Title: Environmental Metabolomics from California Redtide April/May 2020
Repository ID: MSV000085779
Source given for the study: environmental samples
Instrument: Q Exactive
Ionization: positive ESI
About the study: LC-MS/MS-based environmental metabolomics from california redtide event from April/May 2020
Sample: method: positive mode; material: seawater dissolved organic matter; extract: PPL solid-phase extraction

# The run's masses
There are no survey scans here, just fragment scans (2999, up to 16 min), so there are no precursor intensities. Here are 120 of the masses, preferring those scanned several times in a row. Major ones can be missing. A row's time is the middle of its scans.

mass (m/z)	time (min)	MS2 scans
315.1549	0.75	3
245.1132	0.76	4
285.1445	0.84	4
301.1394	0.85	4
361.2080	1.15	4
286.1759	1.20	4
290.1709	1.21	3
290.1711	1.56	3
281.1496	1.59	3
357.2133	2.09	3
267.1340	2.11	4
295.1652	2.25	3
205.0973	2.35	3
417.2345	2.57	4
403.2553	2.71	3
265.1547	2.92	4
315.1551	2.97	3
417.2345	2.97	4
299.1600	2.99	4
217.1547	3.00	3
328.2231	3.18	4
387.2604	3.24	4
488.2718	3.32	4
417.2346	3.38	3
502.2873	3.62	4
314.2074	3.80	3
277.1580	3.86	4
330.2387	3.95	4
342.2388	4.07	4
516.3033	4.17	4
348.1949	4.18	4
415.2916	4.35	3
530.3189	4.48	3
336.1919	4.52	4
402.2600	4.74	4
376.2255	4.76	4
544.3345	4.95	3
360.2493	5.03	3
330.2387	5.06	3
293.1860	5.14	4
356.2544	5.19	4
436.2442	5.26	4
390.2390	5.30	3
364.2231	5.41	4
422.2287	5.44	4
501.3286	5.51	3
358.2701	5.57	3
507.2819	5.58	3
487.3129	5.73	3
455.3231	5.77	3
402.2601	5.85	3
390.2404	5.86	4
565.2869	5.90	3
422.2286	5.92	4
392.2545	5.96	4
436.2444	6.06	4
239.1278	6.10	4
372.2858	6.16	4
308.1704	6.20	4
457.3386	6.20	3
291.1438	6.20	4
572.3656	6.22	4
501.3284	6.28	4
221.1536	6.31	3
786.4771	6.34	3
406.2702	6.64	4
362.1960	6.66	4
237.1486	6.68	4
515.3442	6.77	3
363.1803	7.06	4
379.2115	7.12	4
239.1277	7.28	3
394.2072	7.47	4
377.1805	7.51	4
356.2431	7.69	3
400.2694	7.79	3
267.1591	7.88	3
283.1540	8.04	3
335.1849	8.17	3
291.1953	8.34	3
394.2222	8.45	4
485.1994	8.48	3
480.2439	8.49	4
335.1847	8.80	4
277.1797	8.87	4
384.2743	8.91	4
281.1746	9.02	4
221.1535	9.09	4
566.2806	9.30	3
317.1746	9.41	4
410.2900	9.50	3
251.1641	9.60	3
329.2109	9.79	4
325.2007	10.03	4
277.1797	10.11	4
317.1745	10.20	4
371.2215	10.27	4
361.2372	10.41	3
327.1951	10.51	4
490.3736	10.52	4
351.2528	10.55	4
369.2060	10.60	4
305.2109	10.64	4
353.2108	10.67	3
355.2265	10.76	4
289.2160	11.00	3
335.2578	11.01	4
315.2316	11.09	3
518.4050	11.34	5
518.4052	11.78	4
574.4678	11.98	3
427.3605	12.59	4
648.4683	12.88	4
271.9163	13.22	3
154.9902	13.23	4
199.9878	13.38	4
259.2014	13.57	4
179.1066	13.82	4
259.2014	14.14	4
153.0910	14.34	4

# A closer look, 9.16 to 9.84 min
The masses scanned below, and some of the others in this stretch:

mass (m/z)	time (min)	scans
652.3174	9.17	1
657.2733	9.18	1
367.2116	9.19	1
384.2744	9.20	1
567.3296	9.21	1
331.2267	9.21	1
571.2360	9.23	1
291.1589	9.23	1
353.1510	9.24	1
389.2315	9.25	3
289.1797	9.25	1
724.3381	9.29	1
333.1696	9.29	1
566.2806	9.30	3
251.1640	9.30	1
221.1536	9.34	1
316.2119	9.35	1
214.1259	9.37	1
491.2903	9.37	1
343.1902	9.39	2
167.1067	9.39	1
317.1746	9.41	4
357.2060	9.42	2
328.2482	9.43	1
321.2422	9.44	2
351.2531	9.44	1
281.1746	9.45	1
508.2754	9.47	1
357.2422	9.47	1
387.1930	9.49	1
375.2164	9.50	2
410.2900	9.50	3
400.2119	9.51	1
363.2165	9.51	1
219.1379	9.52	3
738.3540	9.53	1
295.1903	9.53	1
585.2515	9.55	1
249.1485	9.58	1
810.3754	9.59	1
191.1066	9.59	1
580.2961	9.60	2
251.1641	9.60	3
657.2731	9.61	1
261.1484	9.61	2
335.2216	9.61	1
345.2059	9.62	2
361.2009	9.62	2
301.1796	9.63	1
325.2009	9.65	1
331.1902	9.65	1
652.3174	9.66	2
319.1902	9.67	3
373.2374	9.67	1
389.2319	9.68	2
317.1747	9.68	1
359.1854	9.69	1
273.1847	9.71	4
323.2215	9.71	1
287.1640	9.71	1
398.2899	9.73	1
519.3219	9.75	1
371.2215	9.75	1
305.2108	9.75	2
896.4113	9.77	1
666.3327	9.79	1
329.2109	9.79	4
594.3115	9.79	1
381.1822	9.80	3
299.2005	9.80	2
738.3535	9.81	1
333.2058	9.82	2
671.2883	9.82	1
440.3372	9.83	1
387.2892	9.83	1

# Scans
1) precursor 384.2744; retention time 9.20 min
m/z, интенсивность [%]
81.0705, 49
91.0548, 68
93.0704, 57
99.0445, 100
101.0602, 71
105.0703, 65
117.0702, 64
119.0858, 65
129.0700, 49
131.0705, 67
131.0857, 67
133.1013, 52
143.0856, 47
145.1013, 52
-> A weak lead: FA 20:4;O3 methyl ester, C21H34O5, [M+NH4]+. Confidence 0.69.
Peaks:
- m/z 145.1013 C11H13+
- m/z 143.0856 C11H11+
- m/z 133.1013 C10H13+
- m/z 131.0857 C10H11+
- m/z 131.0705 C6H11O3+
- m/z 129.0700 C10H9+
- m/z 119.0858 C9H11+
- m/z 117.0702 C9H9+
- m/z 105.0703 C8H9+
- m/z 101.0602 C5H9O2+
- m/z 99.0445 C5H7O2+
- m/z 93.0704 C7H9+
- m/z 91.0548 C7H7+
- m/z 81.0705 C6H9+

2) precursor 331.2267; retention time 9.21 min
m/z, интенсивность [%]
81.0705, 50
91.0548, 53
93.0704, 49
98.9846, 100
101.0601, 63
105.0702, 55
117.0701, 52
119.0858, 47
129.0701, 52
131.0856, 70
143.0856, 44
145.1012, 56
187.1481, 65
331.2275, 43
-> Composition C21H31O3+; not identified further. Confidence 1.00.
Peaks:
- m/z 331.2275 C21H31O3+ precursor
- m/z 187.1481 C14H19+
- m/z 145.1012 C11H13+
- m/z 143.0856 C11H11+
- m/z 131.0856 C10H11+
- m/z 129.0701 C10H9+
- m/z 119.0858 C9H11+
- m/z 117.0701 C9H9+
- m/z 105.0702 C8H9+
- m/z 101.0601 C5H9O2+
- m/z 93.0704 C7H9+
- m/z 91.0548 C7H7+
- m/z 81.0705 C6H9+

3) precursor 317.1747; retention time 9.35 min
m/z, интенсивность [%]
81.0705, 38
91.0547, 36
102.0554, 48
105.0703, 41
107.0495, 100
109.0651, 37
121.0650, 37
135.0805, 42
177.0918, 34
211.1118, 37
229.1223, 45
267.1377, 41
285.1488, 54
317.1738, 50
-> Likely formula C19H24O4 ([M+H]+, ion C19H25O4+). Confidence 0.76.
Peaks:
- m/z 317.1738 C19H25O4+ precursor
- m/z 285.1488 C18H21O3+ loss of CH4O
- m/z 267.1377 C18H19O2+
- m/z 229.1223 C15H17O2+ loss of C4H8O2
- m/z 211.1118 C15H15O+
- m/z 177.0918 C11H13O2+
- m/z 135.0805 C9H11O+
- m/z 121.0650 C8H9O+
- m/z 109.0651 C7H9O+
- m/z 107.0495 C7H7O+
- m/z 105.0703 C8H9+
- m/z 91.0547 C7H7+
- m/z 81.0705 C6H9+

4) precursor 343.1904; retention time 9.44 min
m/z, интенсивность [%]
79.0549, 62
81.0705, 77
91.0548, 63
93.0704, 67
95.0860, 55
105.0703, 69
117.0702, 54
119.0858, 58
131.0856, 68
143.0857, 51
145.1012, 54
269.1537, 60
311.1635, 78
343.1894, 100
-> Composition C21H27O4+; not identified further. Confidence 0.99.
Peaks:
- m/z 343.1894 C21H27O4+ precursor
- m/z 269.1537 C18H21O2+ loss of C3H6O2
- m/z 145.1012 C11H13+
- m/z 143.0857 C11H11+
- m/z 131.0856 C10H11+
- m/z 119.0858 C9H11+
- m/z 117.0702 C9H9+
- m/z 105.0703 C8H9+
- m/z 95.0860 C7H11+
- m/z 93.0704 C7H9+
- m/z 91.0548 C7H7+
- m/z 81.0705 C6H9+
- m/z 79.0549 C6H7+

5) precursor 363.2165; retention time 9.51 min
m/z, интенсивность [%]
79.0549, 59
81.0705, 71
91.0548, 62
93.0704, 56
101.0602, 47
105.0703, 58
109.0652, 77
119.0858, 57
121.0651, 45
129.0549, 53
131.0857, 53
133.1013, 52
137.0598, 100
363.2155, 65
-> Likely formula C21H30O5 ([M+H]+, ion C21H31O5+). Confidence 0.75.
Peaks:
- m/z 363.2155 C21H31O5+ precursor
- m/z 137.0598 C8H9O2+
- m/z 133.1013 C10H13+
- m/z 131.0857 C10H11+
- m/z 129.0549 C6H9O3+
- m/z 121.0651 C8H9O+
- m/z 119.0858 C9H11+
- m/z 109.0652 C7H9O+
- m/z 105.0703 C8H9+
- m/z 101.0602 C5H9O2+
- m/z 93.0704 C7H9+
- m/z 91.0548 C7H7+
- m/z 81.0705 C6H9+
- m/z 79.0549 C6H7+

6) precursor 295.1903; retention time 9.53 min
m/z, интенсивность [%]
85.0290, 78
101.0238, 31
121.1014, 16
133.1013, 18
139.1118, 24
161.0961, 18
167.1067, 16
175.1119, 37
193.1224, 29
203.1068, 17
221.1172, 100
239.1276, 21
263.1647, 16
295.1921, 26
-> Likely formula C17H26O4 ([M+H]+, ion C17H27O4+). Confidence 0.84.
Peaks:
- m/z 295.1921 C17H27O4+ precursor
- m/z 263.1647 C16H23O3+ loss of CH4O
- m/z 239.1276 C13H19O4+ loss of C4H8
- m/z 221.1172 C13H17O3+ loss of C4H10O
- m/z 193.1224 C12H17O2+
- m/z 175.1119 C12H15O+
- m/z 167.1067 C10H15O2+
- m/z 161.0961 C11H13O+
- m/z 139.1118 C9H15O+
- m/z 133.1013 C10H13+
- m/z 121.1014 C9H13+
- m/z 101.0238 C4H5O3+
- m/z 85.0290 C4H5O2+

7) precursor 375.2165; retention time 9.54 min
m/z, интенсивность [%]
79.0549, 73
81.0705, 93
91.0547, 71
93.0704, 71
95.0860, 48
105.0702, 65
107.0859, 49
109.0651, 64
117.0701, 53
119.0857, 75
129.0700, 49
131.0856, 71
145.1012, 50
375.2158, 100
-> Composition C22H31O5+; not identified further. Confidence 1.00.
Peaks:
- m/z 375.2158 C22H31O5+ precursor
- m/z 145.1012 C11H13+
- m/z 131.0856 C10H11+
- m/z 129.0700 C10H9+
- m/z 119.0857 C9H11+
- m/z 117.0701 C9H9+
- m/z 109.0651 C7H9O+
- m/z 107.0859 C8H11+
- m/z 105.0702 C8H9+
- m/z 95.0860 C7H11+
- m/z 93.0704 C7H9+
- m/z 91.0547 C7H7+
- m/z 81.0705 C6H9+
- m/z 79.0549 C6H7+

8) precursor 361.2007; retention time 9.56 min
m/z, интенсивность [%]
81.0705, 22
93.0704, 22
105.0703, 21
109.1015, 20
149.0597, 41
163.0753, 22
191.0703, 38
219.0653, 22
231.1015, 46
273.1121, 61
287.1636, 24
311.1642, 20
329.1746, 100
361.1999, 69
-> Composition C21H29O5+; not identified further. Confidence 1.00.
Peaks:
- m/z 361.1999 C21H29O5+ precursor
- m/z 329.1746 C20H25O4+ loss of CH4O
- m/z 311.1642 C20H23O3+
- m/z 273.1121 C16H17O4+ loss of C5H12O
- m/z 231.1015 C14H15O3+
- m/z 219.0653 C12H11O4+
- m/z 191.0703 C11H11O3+
- m/z 163.0753 C10H11O2+
- m/z 149.0597 C9H9O2+
- m/z 109.1015 C8H13+
- m/z 105.0703 C8H9+
- m/z 93.0704 C7H9+
- m/z 81.0705 C6H9+

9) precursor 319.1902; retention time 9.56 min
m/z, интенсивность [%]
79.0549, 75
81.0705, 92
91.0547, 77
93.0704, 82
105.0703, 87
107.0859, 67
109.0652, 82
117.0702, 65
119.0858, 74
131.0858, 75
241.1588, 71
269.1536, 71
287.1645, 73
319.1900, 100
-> Likely formula C19H26O4 ([M+H]+, ion C19H27O4+). Confidence 0.72.
Peaks:
- m/z 319.1900 C19H27O4+ precursor
- m/z 287.1645 C18H23O3+ loss of CH4O
- m/z 269.1536 C18H21O2+
- m/z 241.1588 C17H21O+ loss of C2H6O3
- m/z 131.0858 C10H11+
- m/z 119.0858 C9H11+
- m/z 117.0702 C9H9+
- m/z 109.0652 C7H9O+
- m/z 107.0859 C8H11+
- m/z 105.0703 C8H9+
- m/z 93.0704 C7H9+
- m/z 91.0547 C7H7+
- m/z 81.0705 C6H9+
- m/z 79.0549 C6H7+

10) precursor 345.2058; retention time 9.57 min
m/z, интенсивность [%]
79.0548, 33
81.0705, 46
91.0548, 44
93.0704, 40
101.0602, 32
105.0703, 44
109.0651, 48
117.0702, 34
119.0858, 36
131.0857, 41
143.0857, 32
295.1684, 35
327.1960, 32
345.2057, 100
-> Composition C21H29O4+; not identified further. Confidence 1.00.
Peaks:
- m/z 345.2057 C21H29O4+ precursor
- m/z 327.1960 C21H27O3+ loss of H2O
- m/z 143.0857 C11H11+
- m/z 131.0857 C10H11+
- m/z 119.0858 C9H11+
- m/z 117.0702 C9H9+
- m/z 109.0651 C7H9O+
- m/z 105.0703 C8H9+
- m/z 101.0602 C5H9O2+
- m/z 93.0704 C7H9+
- m/z 91.0548 C7H7+
- m/z 81.0705 C6H9+
- m/z 79.0548 C6H7+

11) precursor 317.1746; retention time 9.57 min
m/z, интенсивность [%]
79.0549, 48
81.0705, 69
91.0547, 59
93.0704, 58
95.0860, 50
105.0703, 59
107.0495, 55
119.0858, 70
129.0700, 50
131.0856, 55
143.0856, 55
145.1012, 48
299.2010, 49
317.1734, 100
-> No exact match. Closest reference: Canrenoic acid, CC12CCC(=O)C=C1C=CC1C2CCC2(C)C1CCC2(O)CCC(=O)O ([M+H]+ 359.2217), shifted by -42.0470 (-C3H6). So [M+H]+ of C19H24O4. The formula is firmer than the structure.
Peaks:
- m/z 317.1734 C19H25O4+ precursor
- m/z 145.1012 C11H13+
- m/z 143.0856 C11H11+
- m/z 131.0856 C10H11+
- m/z 129.0700 C10H9+
- m/z 119.0858 C9H11+
- m/z 107.0495 C7H7O+
- m/z 105.0703 C8H9+
- m/z 95.0860 C7H11+
- m/z 93.0704 C7H9+
- m/z 91.0547 C7H7+
- m/z 81.0705 C6H9+
- m/z 79.0549 C6H7+

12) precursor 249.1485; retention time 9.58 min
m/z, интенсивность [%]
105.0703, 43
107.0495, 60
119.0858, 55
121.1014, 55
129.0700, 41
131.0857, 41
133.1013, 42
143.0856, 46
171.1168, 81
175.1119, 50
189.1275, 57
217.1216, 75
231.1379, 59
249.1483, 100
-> Composition C15H21O3+; not identified further. Confidence 1.00.
Peaks:
- m/z 249.1483 C15H21O3+ precursor
- m/z 231.1379 C15H19O2+ loss of H2O
- m/z 217.1216 C14H17O2+ loss of CH4O
- m/z 189.1275 C13H17O+ loss of C2H4O2
- m/z 175.1119 C12H15O+ loss of C3H6O2
- m/z 171.1168 C13H15+ loss of C2H6O3
- m/z 143.0856 C11H11+
- m/z 133.1013 C10H13+
- m/z 131.0857 C10H11+
- m/z 129.0700 C10H9+
- m/z 121.1014 C9H13+
- m/z 119.0858 C9H11+
- m/z 107.0495 C7H7O+
- m/z 105.0703 C8H9+

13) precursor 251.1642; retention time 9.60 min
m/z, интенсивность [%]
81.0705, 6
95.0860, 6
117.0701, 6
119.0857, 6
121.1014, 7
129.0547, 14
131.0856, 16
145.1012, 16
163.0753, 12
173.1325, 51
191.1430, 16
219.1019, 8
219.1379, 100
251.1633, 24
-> Likely formula C15H22O3 ([M+H]+, ion C15H23O3+). Confidence 0.96.
Peaks:
- m/z 251.1633 C15H23O3+ precursor
- m/z 219.1379 C14H19O2+ loss of CH4O
- m/z 191.1430 C13H19O+ loss of C2H4O2
- m/z 173.1325 C13H17+ loss of C2H6O3
- m/z 163.0753 C10H11O2+ loss of C5H12O
- m/z 145.1012 C11H13+
- m/z 131.0856 C10H11+
- m/z 129.0547 C6H9O3+
- m/z 121.1014 C9H13+
- m/z 119.0857 C9H11+
- m/z 117.0701 C9H9+
- m/z 95.0860 C7H11+
- m/z 81.0705 C6H9+

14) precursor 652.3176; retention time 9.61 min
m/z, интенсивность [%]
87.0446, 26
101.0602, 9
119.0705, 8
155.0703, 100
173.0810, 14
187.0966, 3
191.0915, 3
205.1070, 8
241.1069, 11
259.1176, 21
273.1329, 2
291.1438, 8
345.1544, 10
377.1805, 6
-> Likely formula C29H46O15 ([M+NH4]+, ion C29H50NO15+). Confidence 0.93. Class: Carboxylic acids and derivatives.
Peaks:
- m/z 377.1805 C17H29O9+
- m/z 345.1544 C16H25O8+
- m/z 291.1438 C13H23O7+
- m/z 259.1176 C12H19O6+
- m/z 241.1069 C12H17O5+
- m/z 205.1070 C9H17O5+
- m/z 173.0810 C8H13O4+
- m/z 155.0703 C8H11O3+
- m/z 119.0705 C5H11O3+
- m/z 101.0602 C5H9O2+
- m/z 87.0446 C4H7O2+
Possible structures for C29H46O15 [M+NH4]+ (probability):
- COC(=O)CC(C)OC(=O)CC(C)OC(=O)CC(C)OC(=O)CC(C)OC(=O)CC(C)OC(=O)CC(C)OC(=O)CC(C)O (in silico), p=0.15
- something else, p=0.85

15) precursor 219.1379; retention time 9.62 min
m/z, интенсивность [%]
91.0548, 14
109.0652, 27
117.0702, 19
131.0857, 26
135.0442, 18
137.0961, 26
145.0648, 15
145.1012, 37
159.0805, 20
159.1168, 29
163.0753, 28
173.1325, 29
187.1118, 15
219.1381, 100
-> Composition C14H19O2+; not identified further. Confidence 1.00.
Peaks:
- m/z 219.1381 C14H19O2+ precursor
- m/z 187.1118 C13H15O+ loss of CH4O
- m/z 173.1325 C13H17+ loss of CH2O2
- m/z 163.0753 C10H11O2+ loss of C4H8
- m/z 159.1168 C12H15+ loss of C2H4O2
- m/z 159.0805 C11H11O+ loss of C3H8O
- m/z 145.1012 C11H13+ loss of C3H6O2
- m/z 145.0648 C10H9O+ loss of C4H10O
- m/z 137.0961 C9H13O+ loss of C5H6O
- m/z 135.0442 C8H7O2+ loss of C6H12
- m/z 131.0857 C10H11+ loss of C4H8O2
- m/z 117.0702 C9H9+
- m/z 109.0652 C7H9O+
- m/z 91.0548 C7H7+

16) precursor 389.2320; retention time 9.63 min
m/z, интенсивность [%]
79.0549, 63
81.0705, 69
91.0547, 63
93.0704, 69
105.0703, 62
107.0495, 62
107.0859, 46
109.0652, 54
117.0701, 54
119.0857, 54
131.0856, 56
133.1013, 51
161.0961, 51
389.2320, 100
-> Ion formula probably C23H33O5+. This scan alone may not settle the call. Confidence 0.75.
Peaks:
- m/z 389.2320 C23H33O5+ precursor
- m/z 161.0961 C11H13O+
- m/z 133.1013 C10H13+
- m/z 131.0856 C10H11+
- m/z 119.0857 C9H11+
- m/z 117.0701 C9H9+
- m/z 109.0652 C7H9O+
- m/z 107.0859 C8H11+
- m/z 107.0495 C7H7O+
- m/z 105.0703 C8H9+
- m/z 93.0704 C7H9+
- m/z 91.0547 C7H7+
- m/z 81.0705 C6H9+
- m/z 79.0549 C6H7+

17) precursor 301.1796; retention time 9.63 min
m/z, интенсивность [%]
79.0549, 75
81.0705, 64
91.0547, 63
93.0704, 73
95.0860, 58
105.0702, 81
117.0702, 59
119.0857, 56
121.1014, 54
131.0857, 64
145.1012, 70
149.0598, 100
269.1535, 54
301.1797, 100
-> Composition C19H25O3+; not identified further. Confidence 1.00.
Peaks:
- m/z 301.1797 C19H25O3+ precursor
- m/z 269.1535 C18H21O2+ loss of CH4O
- m/z 149.0598 C9H9O2+
- m/z 145.1012 C11H13+
- m/z 131.0857 C10H11+
- m/z 121.1014 C9H13+
- m/z 119.0857 C9H11+
- m/z 117.0702 C9H9+
- m/z 105.0702 C8H9+
- m/z 95.0860 C7H11+
- m/z 93.0704 C7H9+
- m/z 91.0547 C7H7+
- m/z 81.0705 C6H9+
- m/z 79.0549 C6H7+

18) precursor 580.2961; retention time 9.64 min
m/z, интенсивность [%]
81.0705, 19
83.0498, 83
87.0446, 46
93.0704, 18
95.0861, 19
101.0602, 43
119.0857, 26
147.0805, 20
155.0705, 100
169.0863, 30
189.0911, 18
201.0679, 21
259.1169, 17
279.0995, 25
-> Likely formula C26H42O13 ([M+NH4]+, ion C26H46NO13+). Confidence 0.95.
Peaks:
- m/z 189.0911 C12H13O2+
- m/z 169.0863 C9H13O3+
- m/z 155.0705 C8H11O3+
- m/z 147.0805 C10H11O+
- m/z 119.0857 C9H11+
- m/z 101.0602 C5H9O2+
- m/z 95.0861 C7H11+
- m/z 93.0704 C7H9+
- m/z 87.0446 C4H7O2+
- m/z 83.0498 C5H7O+
- m/z 81.0705 C6H9+

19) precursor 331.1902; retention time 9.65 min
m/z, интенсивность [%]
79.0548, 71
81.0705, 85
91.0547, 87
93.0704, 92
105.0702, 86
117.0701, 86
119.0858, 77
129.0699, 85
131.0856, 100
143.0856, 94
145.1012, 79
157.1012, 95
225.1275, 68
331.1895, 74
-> Composition C20H27O4+; not identified further. Confidence 1.00.
Peaks:
- m/z 331.1895 C20H27O4+ precursor
- m/z 225.1275 C16H17O+
- m/z 157.1012 C12H13+
- m/z 145.1012 C11H13+
- m/z 143.0856 C11H11+
- m/z 131.0856 C10H11+
- m/z 129.0699 C10H9+
- m/z 119.0858 C9H11+
- m/z 117.0701 C9H9+
- m/z 105.0702 C8H9+
- m/z 93.0704 C7H9+
- m/z 91.0547 C7H7+
- m/z 81.0705 C6H9+
- m/z 79.0548 C6H7+

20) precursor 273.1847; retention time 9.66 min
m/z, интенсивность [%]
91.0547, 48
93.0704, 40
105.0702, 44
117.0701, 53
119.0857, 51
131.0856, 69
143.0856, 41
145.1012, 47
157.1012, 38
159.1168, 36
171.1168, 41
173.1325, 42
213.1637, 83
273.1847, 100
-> Composition C18H25O2+; not identified further. Confidence 1.00.
Peaks:
- m/z 273.1847 C18H25O2+ precursor
- m/z 213.1637 C16H21+ loss of C2H4O2
- m/z 173.1325 C13H17+
- m/z 171.1168 C13H15+
- m/z 159.1168 C12H15+
- m/z 157.1012 C12H13+
- m/z 145.1012 C11H13+
- m/z 143.0856 C11H11+
- m/z 131.0856 C10H11+
- m/z 119.0857 C9H11+
- m/z 117.0701 C9H9+
- m/z 105.0702 C8H9+
- m/z 93.0704 C7H9+
- m/z 91.0547 C7H7+

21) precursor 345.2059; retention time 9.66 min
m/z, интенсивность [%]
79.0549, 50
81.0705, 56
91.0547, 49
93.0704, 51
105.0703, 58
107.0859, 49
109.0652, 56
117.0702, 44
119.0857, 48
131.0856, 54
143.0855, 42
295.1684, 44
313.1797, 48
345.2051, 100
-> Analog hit: 9-hydroxy-1,4a-dimethyl-7-propan-2-yl-2,3,4,9,10,10a-hexahydrophenanthrene-1-carboxylic acid | CC(C)c1ccc2c(c1)C(O)CC1C(C)(C(=O)O)CCCC21C | [M+H]+ | delta +27.9949 | +CO. Likely C21H28O4, observed as [M+H]+. The formula is firmer than the structure.
Peaks:
- m/z 345.2051 C21H29O4+ precursor
- m/z 143.0855 C11H11+
- m/z 131.0856 C10H11+
- m/z 119.0857 C9H11+
- m/z 117.0702 C9H9+
- m/z 109.0652 C7H9O+
- m/z 107.0859 C8H11+
- m/z 105.0703 C8H9+
- m/z 93.0704 C7H9+
- m/z 91.0547 C7H7+
- m/z 81.0705 C6H9+
- m/z 79.0549 C6H7+

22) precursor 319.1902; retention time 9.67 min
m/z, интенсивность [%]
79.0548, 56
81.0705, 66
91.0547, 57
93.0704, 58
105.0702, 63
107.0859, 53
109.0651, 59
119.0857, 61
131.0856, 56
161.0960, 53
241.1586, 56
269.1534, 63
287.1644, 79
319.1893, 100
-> Likely formula C19H26O4 ([M+H]+, ion C19H27O4+). Confidence 0.81.
Peaks:
- m/z 319.1893 C19H27O4+ precursor
- m/z 287.1644 C18H23O3+ loss of CH4O
- m/z 269.1534 C18H21O2+
- m/z 241.1586 C17H21O+ loss of C2H6O3
- m/z 161.0960 C11H13O+
- m/z 131.0856 C10H11+
- m/z 119.0857 C9H11+
- m/z 109.0651 C7H9O+
- m/z 107.0859 C8H11+
- m/z 105.0702 C8H9+
- m/z 93.0704 C7H9+
- m/z 91.0547 C7H7+
- m/z 81.0705 C6H9+
- m/z 79.0548 C6H7+

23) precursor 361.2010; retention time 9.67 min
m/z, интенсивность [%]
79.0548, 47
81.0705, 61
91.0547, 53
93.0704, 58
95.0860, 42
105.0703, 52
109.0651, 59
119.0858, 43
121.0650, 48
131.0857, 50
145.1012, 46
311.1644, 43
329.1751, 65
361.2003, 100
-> Composition C21H29O5+; not identified further. Confidence 1.00.
Peaks:
- m/z 361.2003 C21H29O5+ precursor
- m/z 329.1751 C20H25O4+ loss of CH4O
- m/z 311.1644 C20H23O3+
- m/z 145.1012 C11H13+
- m/z 131.0857 C10H11+
- m/z 121.0650 C8H9O+
- m/z 119.0858 C9H11+
- m/z 109.0651 C7H9O+
- m/z 105.0703 C8H9+
- m/z 95.0860 C7H11+
- m/z 93.0704 C7H9+
- m/z 91.0547 C7H7+
- m/z 81.0705 C6H9+
- m/z 79.0548 C6H7+

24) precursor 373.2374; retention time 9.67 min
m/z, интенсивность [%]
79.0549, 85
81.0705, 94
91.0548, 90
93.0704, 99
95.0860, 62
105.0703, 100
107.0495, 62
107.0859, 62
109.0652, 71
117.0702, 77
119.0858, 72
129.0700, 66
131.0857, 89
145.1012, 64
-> C23H32O4, [M+H]+: Prorenoate or an isomer (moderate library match). C1CC2(C)C(CCC2(O)CCC(=O)O)C2C3CC3C3=CC(=O)CCC3(C)C12.
Peaks:
- m/z 145.1012 C11H13+
- m/z 131.0857 C10H11+
- m/z 129.0700 C10H9+
- m/z 119.0858 C9H11+
- m/z 117.0702 C9H9+
- m/z 109.0652 C7H9O+
- m/z 107.0859 C8H11+
- m/z 105.0703 C8H9+
- m/z 95.0860 C7H11+
- m/z 93.0704 C7H9+
- m/z 91.0548 C7H7+
- m/z 81.0705 C6H9+
- m/z 79.0549 C6H7+

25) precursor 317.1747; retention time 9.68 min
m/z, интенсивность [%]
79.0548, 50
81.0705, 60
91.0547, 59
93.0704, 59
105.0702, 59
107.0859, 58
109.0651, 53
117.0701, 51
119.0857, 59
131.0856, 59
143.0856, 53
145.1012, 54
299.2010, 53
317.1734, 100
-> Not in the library, but it fragments like 4-Androsten-11beta-ol-3,17-dione (CC12CC(O)C3C(CCC4=CC(=O)CCC43C)C1CCC2=O) offset by +13.9793 = +O -H2. So [M+H]+ of C19H24O4. The link is tentative.
Peaks:
- m/z 317.1734 C19H25O4+ precursor
- m/z 145.1012 C11H13+
- m/z 143.0856 C11H11+
- m/z 131.0856 C10H11+
- m/z 119.0857 C9H11+
- m/z 117.0701 C9H9+
- m/z 109.0651 C7H9O+
- m/z 107.0859 C8H11+
- m/z 105.0702 C8H9+
- m/z 93.0704 C7H9+
- m/z 91.0547 C7H7+
- m/z 81.0705 C6H9+
- m/z 79.0548 C6H7+

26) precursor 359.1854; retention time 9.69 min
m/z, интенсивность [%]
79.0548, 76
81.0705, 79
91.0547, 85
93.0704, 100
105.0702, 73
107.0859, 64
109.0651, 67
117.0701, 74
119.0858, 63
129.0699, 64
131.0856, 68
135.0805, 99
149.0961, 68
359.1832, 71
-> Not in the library, but it fragments like Hydrocortisone (CC12CCC(=O)C=C1CCC1C2C(O)CC2(C)C1CCC2(O)C(=O)CO) offset by -4.0313 = -H4. Ion C21H27O5+, neutral C21H26O5. The link is tentative.
Peaks:
- m/z 359.1832 C21H27O5+ precursor
- m/z 135.0805 C9H11O+
- m/z 131.0856 C10H11+
- m/z 129.0699 C10H9+
- m/z 119.0858 C9H11+
- m/z 117.0701 C9H9+
- m/z 109.0651 C7H9O+
- m/z 107.0859 C8H11+
- m/z 105.0702 C8H9+
- m/z 93.0704 C7H9+
- m/z 91.0547 C7H7+
- m/z 81.0705 C6H9+
- m/z 79.0548 C6H7+

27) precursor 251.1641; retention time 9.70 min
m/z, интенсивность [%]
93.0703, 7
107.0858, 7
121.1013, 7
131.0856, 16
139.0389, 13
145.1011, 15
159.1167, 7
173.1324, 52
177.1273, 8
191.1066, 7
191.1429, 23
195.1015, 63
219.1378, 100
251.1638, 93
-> Likely formula C15H22O3 ([M+H]+, ion C15H23O3+). Confidence 0.95.
Peaks:
- m/z 251.1638 C15H23O3+ precursor
- m/z 219.1378 C14H19O2+ loss of CH4O
- m/z 195.1015 C11H15O3+ loss of C4H8
- m/z 191.1429 C13H19O+ loss of C2H4O2
- m/z 191.1066 C12H15O2+ loss of C3H8O
- m/z 177.1273 C12H17O+ loss of C3H6O2
- m/z 173.1324 C13H17+ loss of C2H6O3
- m/z 159.1167 C12H15+ loss of C3H8O3
- m/z 145.1011 C11H13+
- m/z 139.0389 C7H7O3+
- m/z 131.0856 C10H11+
- m/z 121.1013 C9H13+
- m/z 107.0858 C8H11+
- m/z 93.0703 C7H9+

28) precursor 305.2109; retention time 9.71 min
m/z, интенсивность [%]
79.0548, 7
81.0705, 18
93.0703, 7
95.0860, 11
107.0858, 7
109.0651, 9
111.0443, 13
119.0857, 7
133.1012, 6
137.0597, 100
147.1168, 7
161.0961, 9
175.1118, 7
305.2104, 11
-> Composition C19H29O3+; not identified further. Confidence 0.98.
Peaks:
- m/z 305.2104 C19H29O3+ precursor
- m/z 175.1118 C12H15O+
- m/z 161.0961 C11H13O+
- m/z 147.1168 C11H15+
- m/z 137.0597 C8H9O2+
- m/z 133.1012 C10H13+
- m/z 119.0857 C9H11+
- m/z 111.0443 C6H7O2+
- m/z 109.0651 C7H9O+
- m/z 107.0858 C8H11+
- m/z 95.0860 C7H11+
- m/z 93.0703 C7H9+
- m/z 81.0705 C6H9+
- m/z 79.0548 C6H7+

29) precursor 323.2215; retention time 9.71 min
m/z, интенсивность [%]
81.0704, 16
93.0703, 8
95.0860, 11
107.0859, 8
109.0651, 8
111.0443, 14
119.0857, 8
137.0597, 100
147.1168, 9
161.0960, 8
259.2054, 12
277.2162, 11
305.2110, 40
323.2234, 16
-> Likely formula C19H30O4 ([M+H]+, ion C19H31O4+). Confidence 0.75.
Peaks:
- m/z 323.2234 C19H31O4+ precursor
- m/z 305.2110 C19H29O3+ loss of H2O
- m/z 277.2162 C18H29O2+ loss of CH2O2
- m/z 259.2054 C18H27O+ loss of CH2O2 + H2O
- m/z 161.0960 C11H13O+
- m/z 147.1168 C11H15+
- m/z 137.0597 C8H9O2+
- m/z 119.0857 C9H11+
- m/z 111.0443 C6H7O2+
- m/z 109.0651 C7H9O+
- m/z 107.0859 C8H11+
- m/z 95.0860 C7H11+
- m/z 93.0703 C7H9+
- m/z 81.0704 C6H9+

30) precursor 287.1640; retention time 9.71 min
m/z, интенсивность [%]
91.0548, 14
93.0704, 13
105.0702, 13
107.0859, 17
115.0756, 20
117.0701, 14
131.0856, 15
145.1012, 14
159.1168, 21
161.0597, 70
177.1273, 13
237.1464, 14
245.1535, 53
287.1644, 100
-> Composition C18H23O3+; not identified further. Confidence 1.00.
Peaks:
- m/z 287.1644 C18H23O3+ precursor
- m/z 245.1535 C16H21O2+ loss of C2H2O
- m/z 177.1273 C12H17O+
- m/z 161.0597 C10H9O2+
- m/z 159.1168 C12H15+
- m/z 145.1012 C11H13+
- m/z 131.0856 C10H11+
- m/z 117.0701 C9H9+
- m/z 115.0756 C6H11O2+
- m/z 107.0859 C8H11+
- m/z 105.0702 C8H9+
- m/z 93.0704 C7H9+
- m/z 91.0548 C7H7+

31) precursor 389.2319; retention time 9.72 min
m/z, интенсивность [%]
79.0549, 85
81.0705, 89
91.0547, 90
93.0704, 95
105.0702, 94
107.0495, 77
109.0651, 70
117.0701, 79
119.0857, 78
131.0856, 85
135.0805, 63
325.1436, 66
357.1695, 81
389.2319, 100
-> Ion formula probably C23H33O5+. This scan alone may not settle the call. Confidence 0.75.
Peaks:
- m/z 389.2319 C23H33O5+ precursor
- m/z 135.0805 C9H11O+
- m/z 131.0856 C10H11+
- m/z 119.0857 C9H11+
- m/z 117.0701 C9H9+
- m/z 109.0651 C7H9O+
- m/z 107.0495 C7H7O+
- m/z 105.0702 C8H9+
- m/z 93.0704 C7H9+
- m/z 91.0547 C7H7+
- m/z 81.0705 C6H9+
- m/z 79.0549 C6H7+
Possible structures for C23H32O5 [M+H]+ (probability):
- CC1CC2=CC(=O)CCC2C2CCC3(C)C(C4CC4C3(O)CCOC(=O)O)C12, p=0.09
- CC12CCC3C4CCC(=O)C=C4CCC3C1C1CCC1C2(O)CCOC(=O)O, p=0.03
- CCC12CCC3C4CCC(=O)C=C4CCC3C1C1CC1C2(O)CCOC(=O)O, p=0.03
- something else, p=0.85

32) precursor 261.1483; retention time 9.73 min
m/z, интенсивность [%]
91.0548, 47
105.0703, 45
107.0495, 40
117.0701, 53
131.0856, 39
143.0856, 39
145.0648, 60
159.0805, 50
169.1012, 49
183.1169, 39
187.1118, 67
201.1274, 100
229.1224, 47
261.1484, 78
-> Composition C16H21O3+; not identified further. Confidence 1.00.
Peaks:
- m/z 261.1484 C16H21O3+ precursor
- m/z 229.1224 C15H17O2+ loss of CH4O
- m/z 201.1274 C14H17O+ loss of C2H4O2
- m/z 187.1118 C13H15O+ loss of C3H6O2
- m/z 183.1169 C14H15+ loss of C2H6O3
- m/z 169.1012 C13H13+ loss of C3H8O3
- m/z 159.0805 C11H11O+
- m/z 145.0648 C10H9O+
- m/z 143.0856 C11H11+
- m/z 131.0856 C10H11+
- m/z 117.0701 C9H9+
- m/z 107.0495 C7H7O+
- m/z 105.0703 C8H9+
- m/z 91.0548 C7H7+

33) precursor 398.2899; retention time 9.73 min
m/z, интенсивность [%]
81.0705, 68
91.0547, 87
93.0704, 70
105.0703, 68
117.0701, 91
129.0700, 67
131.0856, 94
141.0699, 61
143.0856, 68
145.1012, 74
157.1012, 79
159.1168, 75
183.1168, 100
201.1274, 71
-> Composition C22H40NO5+; not identified further. Confidence 1.00.
Peaks:
- m/z 201.1274 C14H17O+
- m/z 183.1168 C14H15+
- m/z 159.1168 C12H15+
- m/z 157.1012 C12H13+
- m/z 145.1012 C11H13+
- m/z 143.0856 C11H11+
- m/z 141.0699 C11H9+
- m/z 131.0856 C10H11+
- m/z 129.0700 C10H9+
- m/z 117.0701 C9H9+
- m/z 105.0703 C8H9+
- m/z 93.0704 C7H9+
- m/z 91.0547 C7H7+
- m/z 81.0705 C6H9+

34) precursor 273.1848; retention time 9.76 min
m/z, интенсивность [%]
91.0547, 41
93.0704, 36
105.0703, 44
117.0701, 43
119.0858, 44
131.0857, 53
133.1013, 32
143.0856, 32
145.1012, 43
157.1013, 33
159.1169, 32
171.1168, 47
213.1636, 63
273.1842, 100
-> Composition C18H25O2+; not identified further. Confidence 1.00.
Peaks:
- m/z 273.1842 C18H25O2+ precursor
- m/z 213.1636 C16H21+ loss of C2H4O2
- m/z 171.1168 C13H15+
- m/z 159.1169 C12H15+
- m/z 157.1013 C12H13+
- m/z 145.1012 C11H13+
- m/z 143.0856 C11H11+
- m/z 133.1013 C10H13+
- m/z 131.0857 C10H11+
- m/z 119.0858 C9H11+
- m/z 117.0701 C9H9+
- m/z 105.0703 C8H9+
- m/z 93.0704 C7H9+
- m/z 91.0547 C7H7+

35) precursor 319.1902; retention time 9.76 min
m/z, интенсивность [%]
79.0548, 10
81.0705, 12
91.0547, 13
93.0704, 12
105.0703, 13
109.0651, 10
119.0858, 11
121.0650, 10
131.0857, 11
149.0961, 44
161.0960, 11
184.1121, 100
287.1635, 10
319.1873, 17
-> Likely formula C19H26O4 ([M+H]+, ion C19H27O4+). Confidence 0.73.
Peaks:
- m/z 319.1873 C19H27O4+ precursor
- m/z 161.0960 C11H13O+
- m/z 149.0961 C10H13O+
- m/z 131.0857 C10H11+
- m/z 121.0650 C8H9O+
- m/z 119.0858 C9H11+
- m/z 109.0651 C7H9O+
- m/z 105.0703 C8H9+
- m/z 93.0704 C7H9+
- m/z 91.0547 C7H7+
- m/z 81.0705 C6H9+
- m/z 79.0548 C6H7+

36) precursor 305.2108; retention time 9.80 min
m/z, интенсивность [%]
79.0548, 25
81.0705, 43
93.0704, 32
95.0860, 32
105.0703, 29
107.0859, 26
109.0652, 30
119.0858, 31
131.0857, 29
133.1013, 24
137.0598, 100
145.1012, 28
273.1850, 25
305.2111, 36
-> Comes out with scan 29, and the two masses fit one molecule, C19H30O4, as [M+H]+ there and [M+H-H2O]+ here. The ion is then C19H29O3+.
Peaks:
- m/z 305.2111 C19H29O3+ precursor
- m/z 145.1012 C11H13+
- m/z 137.0598 C8H9O2+
- m/z 133.1013 C10H13+
- m/z 131.0857 C10H11+
- m/z 119.0858 C9H11+
- m/z 109.0652 C7H9O+
- m/z 107.0859 C8H11+
- m/z 105.0703 C8H9+
- m/z 95.0860 C7H11+
- m/z 93.0704 C7H9+
- m/z 81.0705 C6H9+
- m/z 79.0548 C6H7+

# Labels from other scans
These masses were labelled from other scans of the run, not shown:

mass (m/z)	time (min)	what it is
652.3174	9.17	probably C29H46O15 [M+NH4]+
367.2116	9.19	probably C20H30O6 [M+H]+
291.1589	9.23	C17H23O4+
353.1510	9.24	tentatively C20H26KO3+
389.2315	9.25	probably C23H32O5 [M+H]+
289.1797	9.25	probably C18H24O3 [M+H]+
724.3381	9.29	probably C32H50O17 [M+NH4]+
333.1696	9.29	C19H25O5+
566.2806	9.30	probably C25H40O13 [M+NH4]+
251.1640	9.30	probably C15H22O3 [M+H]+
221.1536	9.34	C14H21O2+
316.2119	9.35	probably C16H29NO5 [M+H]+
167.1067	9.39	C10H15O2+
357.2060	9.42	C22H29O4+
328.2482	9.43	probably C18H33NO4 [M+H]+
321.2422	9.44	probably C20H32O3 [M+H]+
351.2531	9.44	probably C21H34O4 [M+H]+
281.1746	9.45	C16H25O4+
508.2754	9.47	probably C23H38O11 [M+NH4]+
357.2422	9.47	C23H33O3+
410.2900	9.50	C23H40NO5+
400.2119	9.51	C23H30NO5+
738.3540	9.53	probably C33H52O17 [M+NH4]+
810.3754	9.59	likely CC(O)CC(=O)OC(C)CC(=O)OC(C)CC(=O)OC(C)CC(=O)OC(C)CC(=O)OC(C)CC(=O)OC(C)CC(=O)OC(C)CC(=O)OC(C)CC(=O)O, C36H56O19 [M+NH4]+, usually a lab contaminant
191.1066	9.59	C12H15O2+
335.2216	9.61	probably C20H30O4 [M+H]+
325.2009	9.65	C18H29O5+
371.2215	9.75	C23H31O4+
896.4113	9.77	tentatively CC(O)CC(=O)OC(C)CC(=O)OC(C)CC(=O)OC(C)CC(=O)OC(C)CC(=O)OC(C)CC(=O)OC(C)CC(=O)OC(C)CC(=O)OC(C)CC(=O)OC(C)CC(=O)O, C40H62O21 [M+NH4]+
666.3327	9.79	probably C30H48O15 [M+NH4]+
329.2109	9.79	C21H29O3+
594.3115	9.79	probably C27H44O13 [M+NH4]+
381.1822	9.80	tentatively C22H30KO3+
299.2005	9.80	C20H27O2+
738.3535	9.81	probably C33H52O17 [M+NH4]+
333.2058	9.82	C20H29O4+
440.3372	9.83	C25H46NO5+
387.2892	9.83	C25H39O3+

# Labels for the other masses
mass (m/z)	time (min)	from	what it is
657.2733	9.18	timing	probably [M+Na]+ of the molecule that gives 652.3174 (C29H46O15)
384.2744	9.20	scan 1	tentatively FA 20:4;O3 methyl ester, C21H34O5 [M+NH4]+
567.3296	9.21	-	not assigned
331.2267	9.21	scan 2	C21H31O3+
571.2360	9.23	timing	probably [M+Na]+ of the molecule that gives 566.2806 (C25H40O13)
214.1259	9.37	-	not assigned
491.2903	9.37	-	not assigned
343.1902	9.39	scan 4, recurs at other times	C21H27O4+ (perhaps background, or a peak's tail)
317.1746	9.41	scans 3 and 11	probably C19H24O4 [M+H]+
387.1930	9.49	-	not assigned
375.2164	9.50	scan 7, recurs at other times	C22H31O5+ (perhaps background, or a peak's tail)
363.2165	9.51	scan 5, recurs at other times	probably C21H30O5 [M+H]+ (perhaps background, or a peak's tail)
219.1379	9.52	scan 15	C14H19O2+
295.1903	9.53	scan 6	probably C17H26O4 [M+H]+
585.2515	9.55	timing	probably [M+Na]+ of the molecule that gives 580.2961 (C26H42O13)
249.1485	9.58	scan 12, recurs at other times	C15H21O3+ (perhaps background, or a peak's tail)
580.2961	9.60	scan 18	probably C26H42O13 [M+NH4]+
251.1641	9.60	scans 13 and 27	probably C15H22O3 [M+H]+
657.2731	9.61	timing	probably [M+Na]+ of the molecule that gives 652.3174 (C29H46O15)
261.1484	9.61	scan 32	C16H21O3+
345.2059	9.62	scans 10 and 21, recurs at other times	probably C21H28O4 [M+H]+ (perhaps background, or a peak's tail)
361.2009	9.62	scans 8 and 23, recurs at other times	C21H29O5+ (perhaps background, or a peak's tail)
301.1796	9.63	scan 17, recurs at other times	C19H25O3+ (perhaps background, or a peak's tail)
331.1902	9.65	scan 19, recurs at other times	C20H27O4+ (perhaps background, or a peak's tail)
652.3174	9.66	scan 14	probably C29H46O15 [M+NH4]+
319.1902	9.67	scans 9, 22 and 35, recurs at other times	probably C19H26O4 [M+H]+ (perhaps background, or a peak's tail)
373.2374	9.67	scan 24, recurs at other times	tentatively Prorenoate or an isomer, C23H32O4 [M+H]+ (perhaps background, or a peak's tail)
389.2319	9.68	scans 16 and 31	tentatively C23H33O5+
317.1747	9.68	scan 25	probably C19H24O4 [M+H]+
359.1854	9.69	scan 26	C21H27O5+
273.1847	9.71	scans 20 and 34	C18H25O2+
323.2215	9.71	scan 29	probably C19H30O4 [M+H]+
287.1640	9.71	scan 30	C18H23O3+
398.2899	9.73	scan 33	C22H40NO5+
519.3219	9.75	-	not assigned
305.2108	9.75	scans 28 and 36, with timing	probably [M+H-H2O]+ of the molecule that gives 323.2215 (C19H30O4)
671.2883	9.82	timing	probably [M+Na]+ of the molecule that gives 666.3327 (C30H48O15)

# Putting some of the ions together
- At 9.17 min, 2 masses probably come from one molecule, C29H46O15: 652.3174 [M+NH4]+ and 657.2733 [M+Na]+.
- At 9.30 min, 2 masses probably come from one molecule, C25H40O13: 566.2806 [M+NH4]+ and 571.2360 [M+Na]+.
- At 9.60 min, 2 masses probably come from one molecule, C26H42O13: 580.2961 [M+NH4]+ and 585.2515 [M+Na]+.
- At 9.66 min, 2 masses probably come from one molecule, C29H46O15: 652.3174 [M+NH4]+ and 657.2731 [M+Na]+.
- At 9.71 min, 2 masses probably come from one molecule, C19H30O4: 323.2215 [M+H]+ and 305.2108 [M+H-H2O]+.
- At 9.79 min, 2 masses probably come from one molecule, C30H48O15: 666.3327 [M+NH4]+ and 671.2883 [M+Na]+.